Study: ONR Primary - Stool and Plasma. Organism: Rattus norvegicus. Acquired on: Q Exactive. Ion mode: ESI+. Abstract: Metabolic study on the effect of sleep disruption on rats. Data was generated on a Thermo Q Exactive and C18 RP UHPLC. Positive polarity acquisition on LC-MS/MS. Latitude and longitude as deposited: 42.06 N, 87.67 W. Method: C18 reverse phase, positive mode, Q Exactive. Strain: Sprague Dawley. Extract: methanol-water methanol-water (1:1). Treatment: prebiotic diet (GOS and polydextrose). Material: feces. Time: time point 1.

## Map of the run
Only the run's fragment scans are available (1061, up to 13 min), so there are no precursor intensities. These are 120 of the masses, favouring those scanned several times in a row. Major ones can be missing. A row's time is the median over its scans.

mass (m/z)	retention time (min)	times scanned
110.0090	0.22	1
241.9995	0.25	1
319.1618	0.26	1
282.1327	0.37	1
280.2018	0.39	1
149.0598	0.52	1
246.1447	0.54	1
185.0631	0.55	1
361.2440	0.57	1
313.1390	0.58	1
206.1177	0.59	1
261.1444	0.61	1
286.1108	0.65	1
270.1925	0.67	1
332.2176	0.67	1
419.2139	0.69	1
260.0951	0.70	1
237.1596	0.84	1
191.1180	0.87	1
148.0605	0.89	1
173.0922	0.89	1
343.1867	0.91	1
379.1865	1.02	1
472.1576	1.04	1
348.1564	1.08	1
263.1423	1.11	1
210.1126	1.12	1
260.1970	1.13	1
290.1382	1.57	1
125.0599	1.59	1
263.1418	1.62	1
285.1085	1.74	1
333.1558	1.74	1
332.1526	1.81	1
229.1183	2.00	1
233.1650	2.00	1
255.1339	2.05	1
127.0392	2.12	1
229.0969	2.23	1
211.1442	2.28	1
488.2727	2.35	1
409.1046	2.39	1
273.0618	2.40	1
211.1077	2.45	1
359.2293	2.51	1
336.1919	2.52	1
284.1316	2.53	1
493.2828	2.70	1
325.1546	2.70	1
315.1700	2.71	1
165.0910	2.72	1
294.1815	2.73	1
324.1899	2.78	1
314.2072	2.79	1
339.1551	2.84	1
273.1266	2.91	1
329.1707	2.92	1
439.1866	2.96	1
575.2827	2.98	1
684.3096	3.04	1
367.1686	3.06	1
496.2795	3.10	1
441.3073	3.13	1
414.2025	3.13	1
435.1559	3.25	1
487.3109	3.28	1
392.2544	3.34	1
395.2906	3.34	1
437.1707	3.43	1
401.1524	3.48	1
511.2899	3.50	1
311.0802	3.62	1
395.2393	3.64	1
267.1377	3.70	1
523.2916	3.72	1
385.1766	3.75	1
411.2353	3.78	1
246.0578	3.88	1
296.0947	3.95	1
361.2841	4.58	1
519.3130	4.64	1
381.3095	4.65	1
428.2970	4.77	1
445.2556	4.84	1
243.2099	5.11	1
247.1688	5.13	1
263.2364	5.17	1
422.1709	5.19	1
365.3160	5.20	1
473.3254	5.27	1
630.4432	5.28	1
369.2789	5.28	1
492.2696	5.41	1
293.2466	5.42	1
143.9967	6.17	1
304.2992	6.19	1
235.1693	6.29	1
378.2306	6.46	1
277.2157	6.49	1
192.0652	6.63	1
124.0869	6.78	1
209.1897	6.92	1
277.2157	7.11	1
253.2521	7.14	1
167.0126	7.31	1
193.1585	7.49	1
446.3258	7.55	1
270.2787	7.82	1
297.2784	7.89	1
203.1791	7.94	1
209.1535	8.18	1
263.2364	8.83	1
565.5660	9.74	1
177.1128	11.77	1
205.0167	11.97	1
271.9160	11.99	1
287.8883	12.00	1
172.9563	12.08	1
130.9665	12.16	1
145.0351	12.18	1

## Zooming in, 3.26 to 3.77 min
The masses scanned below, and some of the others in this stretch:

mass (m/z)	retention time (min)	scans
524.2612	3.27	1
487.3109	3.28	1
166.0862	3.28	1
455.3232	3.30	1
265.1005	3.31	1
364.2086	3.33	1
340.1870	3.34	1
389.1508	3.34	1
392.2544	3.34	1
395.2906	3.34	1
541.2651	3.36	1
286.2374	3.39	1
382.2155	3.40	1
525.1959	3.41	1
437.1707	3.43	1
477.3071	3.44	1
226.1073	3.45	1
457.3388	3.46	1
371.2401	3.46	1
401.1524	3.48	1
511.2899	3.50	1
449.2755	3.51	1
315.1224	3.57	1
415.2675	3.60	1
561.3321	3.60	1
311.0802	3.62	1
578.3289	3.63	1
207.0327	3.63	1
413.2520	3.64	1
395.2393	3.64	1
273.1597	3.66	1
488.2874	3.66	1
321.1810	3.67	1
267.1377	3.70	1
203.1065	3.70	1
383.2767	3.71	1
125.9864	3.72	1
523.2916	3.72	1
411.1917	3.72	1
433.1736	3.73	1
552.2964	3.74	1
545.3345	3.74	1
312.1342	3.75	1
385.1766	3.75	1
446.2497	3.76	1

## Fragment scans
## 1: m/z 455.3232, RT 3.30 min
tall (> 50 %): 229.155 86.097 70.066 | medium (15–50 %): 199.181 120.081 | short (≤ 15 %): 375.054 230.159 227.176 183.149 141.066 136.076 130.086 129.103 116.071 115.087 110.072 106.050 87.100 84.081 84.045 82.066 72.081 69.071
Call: Likely formula C23H42N4O5 ([M+H]+, ion C23H43N4O5+). Likely class: Polypeptides.
Peak assignments: m/z 229.155 C11H21N2O3+; m/z 227.176 C12H23N2O2+; m/z 199.181 C11H23N2O+; m/z 183.149 C10H19N2O+; m/z 141.066 C6H9N2O2+; m/z 136.076 C8H10NO+; m/z 130.086 C6H12NO2+; m/z 129.103 C6H13N2O+; m/z 120.081 C8H10N+; m/z 116.071 C5H10NO2+; m/z 115.087 C5H11N2O+; m/z 110.072 C5H8N3+; m/z 86.097 C5H12N+; m/z 84.081 C5H10N+; m/z 72.081 C4H10N+; m/z 70.066 C4H8N+; m/z 69.071 C5H9+

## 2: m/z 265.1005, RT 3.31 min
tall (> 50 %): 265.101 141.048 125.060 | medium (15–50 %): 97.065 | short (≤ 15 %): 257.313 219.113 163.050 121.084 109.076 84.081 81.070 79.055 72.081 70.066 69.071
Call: The ion is C13H17N2O2S+.
Peak assignments: m/z 265.101 C13H17N2O2S+ precursor; m/z 163.050 C8H7N2O2+; m/z 141.048 C6H9N2S+; m/z 125.060 C7H9O2+; m/z 97.065 C6H9O+; m/z 84.081 C5H10N+; m/z 81.070 C6H9+; m/z 79.055 C6H7+; m/z 72.081 C4H10N+; m/z 70.066 C4H8N+; m/z 69.071 C5H9+

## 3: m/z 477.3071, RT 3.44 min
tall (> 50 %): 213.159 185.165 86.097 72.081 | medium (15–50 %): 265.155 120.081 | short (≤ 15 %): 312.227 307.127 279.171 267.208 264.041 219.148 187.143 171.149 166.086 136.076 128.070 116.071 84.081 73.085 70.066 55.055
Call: Likely formula C25H40N4O5 ([M+H]+, ion C25H41N4O5+). Likely class: Polypeptides.
Structure candidates for C25H40N4O5 [M+H]+, most likely first: CCC(C)C(N)C(=O)NC(C(=O)NC(C(=O)NC(Cc1ccccc1)C(=O)O)C(C)C)C(C)C (in silico) 19%; CC(C)CC(N)C(=O)NC(C(=O)NC(C(=O)NC(Cc1ccccc1)C(=O)O)C(C)C)C(C)C (in silico) 3%; other 78%
Peak assignments: m/z 312.227 C16H30N3O3+; m/z 265.155 C14H21N2O3+; m/z 213.159 C11H21N2O2+; m/z 185.165 C10H21N2O+; m/z 171.149 C9H19N2O+; m/z 166.086 C9H12NO2+; m/z 136.076 C8H10NO+; m/z 120.081 C8H10N+; m/z 116.071 C5H10NO2+; m/z 86.097 C5H12N+; m/z 84.081 C5H10N+; m/z 72.081 C4H10N+; m/z 70.066 C4H8N+

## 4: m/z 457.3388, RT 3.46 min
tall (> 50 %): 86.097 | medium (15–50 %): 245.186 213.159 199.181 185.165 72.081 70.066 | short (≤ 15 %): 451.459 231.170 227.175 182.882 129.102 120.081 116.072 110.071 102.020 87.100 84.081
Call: Likely formula C23H44N4O5 ([M+H]+, ion C23H45N4O5+).
Peak assignments: m/z 245.186 C12H25N2O3+; m/z 231.170 C11H23N2O3+; m/z 227.175 C12H23N2O2+; m/z 199.181 C11H23N2O+; m/z 185.165 C10H21N2O+; m/z 129.102 C6H13N2O+; m/z 120.081 C8H10N+; m/z 116.072 C5H10NO2+; m/z 110.071 C5H8N3+; m/z 86.097 C5H12N+; m/z 84.081 C5H10N+; m/z 72.081 C4H10N+; m/z 70.066 C4H8N+

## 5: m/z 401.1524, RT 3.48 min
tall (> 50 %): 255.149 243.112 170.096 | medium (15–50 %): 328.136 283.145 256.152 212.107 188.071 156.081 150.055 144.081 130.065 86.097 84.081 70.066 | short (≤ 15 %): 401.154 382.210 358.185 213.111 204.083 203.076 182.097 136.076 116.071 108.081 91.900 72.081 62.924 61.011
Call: Tentative composition C21H25N2O4S+.
Peak assignments: m/z 401.154 C21H25N2O4S+ precursor; m/z 328.136 C19H22NO2S+ (C2H3NO2 lost); m/z 283.145 C17H19N2O2+; m/z 255.149 C16H19N2O+; m/z 243.112 C14H15N2O2+; m/z 212.107 C14H14NO+; m/z 188.071 C11H10NO2+; m/z 182.097 C13H12N+; m/z 170.096 C12H12N+; m/z 156.081 C11H10N+; m/z 150.055 C8H8NO2+; m/z 144.081 C10H10N+; m/z 136.076 C8H10NO+; m/z 130.065 C9H8N+; m/z 116.071 C5H10NO2+; m/z 108.081 C7H10N+; m/z 86.097 C5H12N+; m/z 84.081 C5H10N+; m/z 72.081 C4H10N+; m/z 70.066 C4H8N+; m/z 61.011 C2H5S+

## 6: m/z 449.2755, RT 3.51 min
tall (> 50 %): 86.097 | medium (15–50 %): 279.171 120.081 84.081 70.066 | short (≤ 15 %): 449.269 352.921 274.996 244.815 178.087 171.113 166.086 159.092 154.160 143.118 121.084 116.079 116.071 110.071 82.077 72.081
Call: Likely formula C23H36N4O5 ([M+H]+, ion C23H37N4O5+). Likely class: Polypeptides.
Peak assignments: m/z 279.171 C15H23N2O3+; m/z 178.087 C10H12NO2+; m/z 171.113 C8H15N2O2+; m/z 166.086 C9H12NO2+; m/z 159.092 C10H11N2+; m/z 154.160 C10H20N+; m/z 143.118 C7H15N2O+; m/z 120.081 C8H10N+; m/z 116.071 C5H10NO2+; m/z 110.071 C5H8N3+; m/z 86.097 C5H12N+; m/z 84.081 C5H10N+; m/z 72.081 C4H10N+; m/z 70.066 C4H8N+

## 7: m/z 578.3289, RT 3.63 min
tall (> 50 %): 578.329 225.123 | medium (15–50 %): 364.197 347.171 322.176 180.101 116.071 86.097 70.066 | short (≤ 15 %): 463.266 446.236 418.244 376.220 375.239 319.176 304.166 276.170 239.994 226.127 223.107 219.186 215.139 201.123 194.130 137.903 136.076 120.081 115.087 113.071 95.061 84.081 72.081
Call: By mass alone: 120.081 C8H10N+, 116.071 C5H10NO2+, 113.071 C5H9N2O+, 86.097 C5H12N+, 72.081 C4H10N+, 70.066 C4H8N+. No confident formula. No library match.

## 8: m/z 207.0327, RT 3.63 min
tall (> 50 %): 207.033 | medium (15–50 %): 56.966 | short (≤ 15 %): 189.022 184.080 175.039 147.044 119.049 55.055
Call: Likely calcium adduct ion: CaC9H11O3+.

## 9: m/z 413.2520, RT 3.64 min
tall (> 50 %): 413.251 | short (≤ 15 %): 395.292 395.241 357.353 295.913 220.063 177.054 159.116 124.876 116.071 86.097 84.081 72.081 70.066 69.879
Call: Precursor loses H2O to 395.241. By mass alone: 116.071 C5H10NO2+, 86.097 C5H12N+, 84.081 C5H10N+, 72.081 C4H10N+, 70.066 C4H8N+. No confident formula. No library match.

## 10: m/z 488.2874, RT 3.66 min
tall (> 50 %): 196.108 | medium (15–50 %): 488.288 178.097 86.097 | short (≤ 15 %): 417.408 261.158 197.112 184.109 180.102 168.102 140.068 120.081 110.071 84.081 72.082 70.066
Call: By mass alone: 120.081 C8H10N+, 110.071 C5H8N3+, 86.097 C5H12N+, 84.081 C5H10N+, 70.066 C4H8N+. No confident formula. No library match.

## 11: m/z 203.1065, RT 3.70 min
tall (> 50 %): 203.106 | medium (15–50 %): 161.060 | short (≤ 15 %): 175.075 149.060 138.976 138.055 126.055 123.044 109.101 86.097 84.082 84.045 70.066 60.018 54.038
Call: Precursor loses C2H4 to 175.075, C3H6 to 161.060. By mass alone: 123.044 C7H7O2+, 109.101 C8H13+, 86.097 C5H12N+, 84.082 C5H10N+, 70.066 C4H8N+. No confident formula. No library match.

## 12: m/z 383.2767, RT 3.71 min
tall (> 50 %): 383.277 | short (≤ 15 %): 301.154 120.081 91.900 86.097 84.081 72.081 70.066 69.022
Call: By mass alone: 120.081 C8H10N+, 86.097 C5H12N+, 84.081 C5H10N+, 72.081 C4H10N+, 70.066 C4H8N+. No confident formula. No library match.

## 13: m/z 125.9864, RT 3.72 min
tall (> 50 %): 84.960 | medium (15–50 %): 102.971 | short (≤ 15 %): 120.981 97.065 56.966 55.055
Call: Likely calcium adduct ion: CaC3H4NO2+.

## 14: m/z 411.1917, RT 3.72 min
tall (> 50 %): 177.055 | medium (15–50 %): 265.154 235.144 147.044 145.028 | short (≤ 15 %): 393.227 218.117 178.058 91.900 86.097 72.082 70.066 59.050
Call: [M+H]+ of C23H26N2O5, probably COc1cc(C=CC(=O)NCCCCNC(=O)C=Cc2ccc(O)cc2)ccc1O. Likely class: Cinnamic acids and derivatives.
Structure candidates for C23H26N2O5 [M+H]+, most likely first: COc1cc(C=CC(=O)NCCCCNC(=O)C=Cc2ccc(O)cc2)ccc1O 71%; Coumaroyl feruloylputrescine, COc1cc(C=CC(=O)N(CCCCN)C(=O)C=Cc2ccc(O)cc2)ccc1O 4%; other 25%
Peak assignments: m/z 265.154 C14H21N2O3+; m/z 235.144 C13H19N2O2+ (piece *NCCCCNC(=O)C=Cc1ccc(O)cc1); m/z 177.055 C10H9O3+ feruloyl acylium; m/z 147.044 C9H7O2+ coumaroyl acylium; m/z 145.028 C9H5O2+; m/z 72.082 C4H10N+; m/z 70.066 C4H8N+; m/z 59.050 C3H7O+

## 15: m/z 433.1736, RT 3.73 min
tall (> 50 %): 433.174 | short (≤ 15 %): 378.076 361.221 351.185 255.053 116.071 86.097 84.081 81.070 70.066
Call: Comes out with scan 14, and the two masses fit one molecule, C23H26N2O5, as [M+H]+ there and [M+Na]+ here. The ion is then C23H26N2NaO5+.
Peak assignments: m/z 433.174 C23H26N2NaO5+ precursor; m/z 255.053 C15H8N2NaO+; m/z 116.071 C5H10NO2+; m/z 86.097 C5H12N+; m/z 84.081 C5H10N+; m/z 81.070 C6H9+; m/z 70.066 C4H8N+

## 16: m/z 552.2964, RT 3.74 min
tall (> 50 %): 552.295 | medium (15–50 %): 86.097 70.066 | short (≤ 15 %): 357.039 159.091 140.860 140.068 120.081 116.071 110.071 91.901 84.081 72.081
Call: By mass alone: 120.081 C8H10N+, 116.071 C5H10NO2+, 110.071 C5H8N3+, 86.097 C5H12N+, 84.081 C5H10N+, 72.081 C4H10N+, 70.066 C4H8N+. No confident formula. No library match.

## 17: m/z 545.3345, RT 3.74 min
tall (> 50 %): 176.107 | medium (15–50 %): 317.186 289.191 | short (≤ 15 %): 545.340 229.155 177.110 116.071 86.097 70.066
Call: Likely formula C29H44N4O6 ([M+H]+, ion C29H45N4O6+).
Peak assignments: m/z 545.340 C29H45N4O6+ precursor; m/z 317.186 C18H25N2O3+; m/z 289.191 C17H25N2O2+; m/z 229.155 C11H21N2O3+; m/z 176.107 C11H14NO+; m/z 116.071 C5H10NO2+; m/z 86.097 C5H12N+

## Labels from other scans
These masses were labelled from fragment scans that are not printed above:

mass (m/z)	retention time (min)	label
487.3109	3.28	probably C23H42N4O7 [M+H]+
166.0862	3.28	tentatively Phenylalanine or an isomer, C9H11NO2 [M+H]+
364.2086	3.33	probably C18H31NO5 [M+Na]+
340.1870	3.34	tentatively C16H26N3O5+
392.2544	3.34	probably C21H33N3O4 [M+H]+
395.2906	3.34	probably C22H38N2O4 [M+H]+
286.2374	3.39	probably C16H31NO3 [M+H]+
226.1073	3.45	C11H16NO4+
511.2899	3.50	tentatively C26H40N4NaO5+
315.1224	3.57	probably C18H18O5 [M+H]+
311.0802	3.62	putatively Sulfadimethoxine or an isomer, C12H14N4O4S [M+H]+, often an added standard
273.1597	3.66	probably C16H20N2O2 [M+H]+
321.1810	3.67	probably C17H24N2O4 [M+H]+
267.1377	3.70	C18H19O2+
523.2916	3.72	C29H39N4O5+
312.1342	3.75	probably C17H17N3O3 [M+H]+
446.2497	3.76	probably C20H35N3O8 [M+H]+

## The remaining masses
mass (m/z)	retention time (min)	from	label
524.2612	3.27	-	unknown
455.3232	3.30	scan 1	probably C23H42N4O5 [M+H]+
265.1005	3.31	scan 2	C13H17N2O2S+
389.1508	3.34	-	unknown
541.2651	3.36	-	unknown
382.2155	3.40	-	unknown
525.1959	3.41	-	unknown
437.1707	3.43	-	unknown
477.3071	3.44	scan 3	probably C25H40N4O5 [M+H]+
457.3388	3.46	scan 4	probably C23H44N4O5 [M+H]+
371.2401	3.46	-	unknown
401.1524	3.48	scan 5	tentatively C21H25N2O4S+
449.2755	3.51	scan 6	probably C23H36N4O5 [M+H]+
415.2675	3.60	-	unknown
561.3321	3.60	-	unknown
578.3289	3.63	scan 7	unknown
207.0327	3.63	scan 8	probably a calcium adduct ion
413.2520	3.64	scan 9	unknown
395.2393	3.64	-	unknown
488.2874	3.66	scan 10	unknown
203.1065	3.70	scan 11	unknown
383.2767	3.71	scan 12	unknown
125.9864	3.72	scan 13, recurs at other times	probably a calcium adduct ion (perhaps background, or a peak's tail)
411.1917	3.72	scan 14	likely COc1cc(C=CC(=O)NCCCCNC(=O)C=Cc2ccc(O)cc2)ccc1O, C23H26N2O5 [M+H]+
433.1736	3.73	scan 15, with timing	probably [M+Na]+ of the molecule that gives 411.1917 (C23H26N2O5)
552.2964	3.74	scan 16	unknown
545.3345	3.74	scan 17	probably C29H44N4O6 [M+H]+
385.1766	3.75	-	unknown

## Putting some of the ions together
- At 3.72 min, 2 masses probably come from one molecule, likely COc1cc(C=CC(=O)NCCCCNC(=O)C=Cc2ccc(O)cc2)ccc1O (C23H26N2O5): 411.1917 [M+H]+ and 433.1736 [M+Na]+.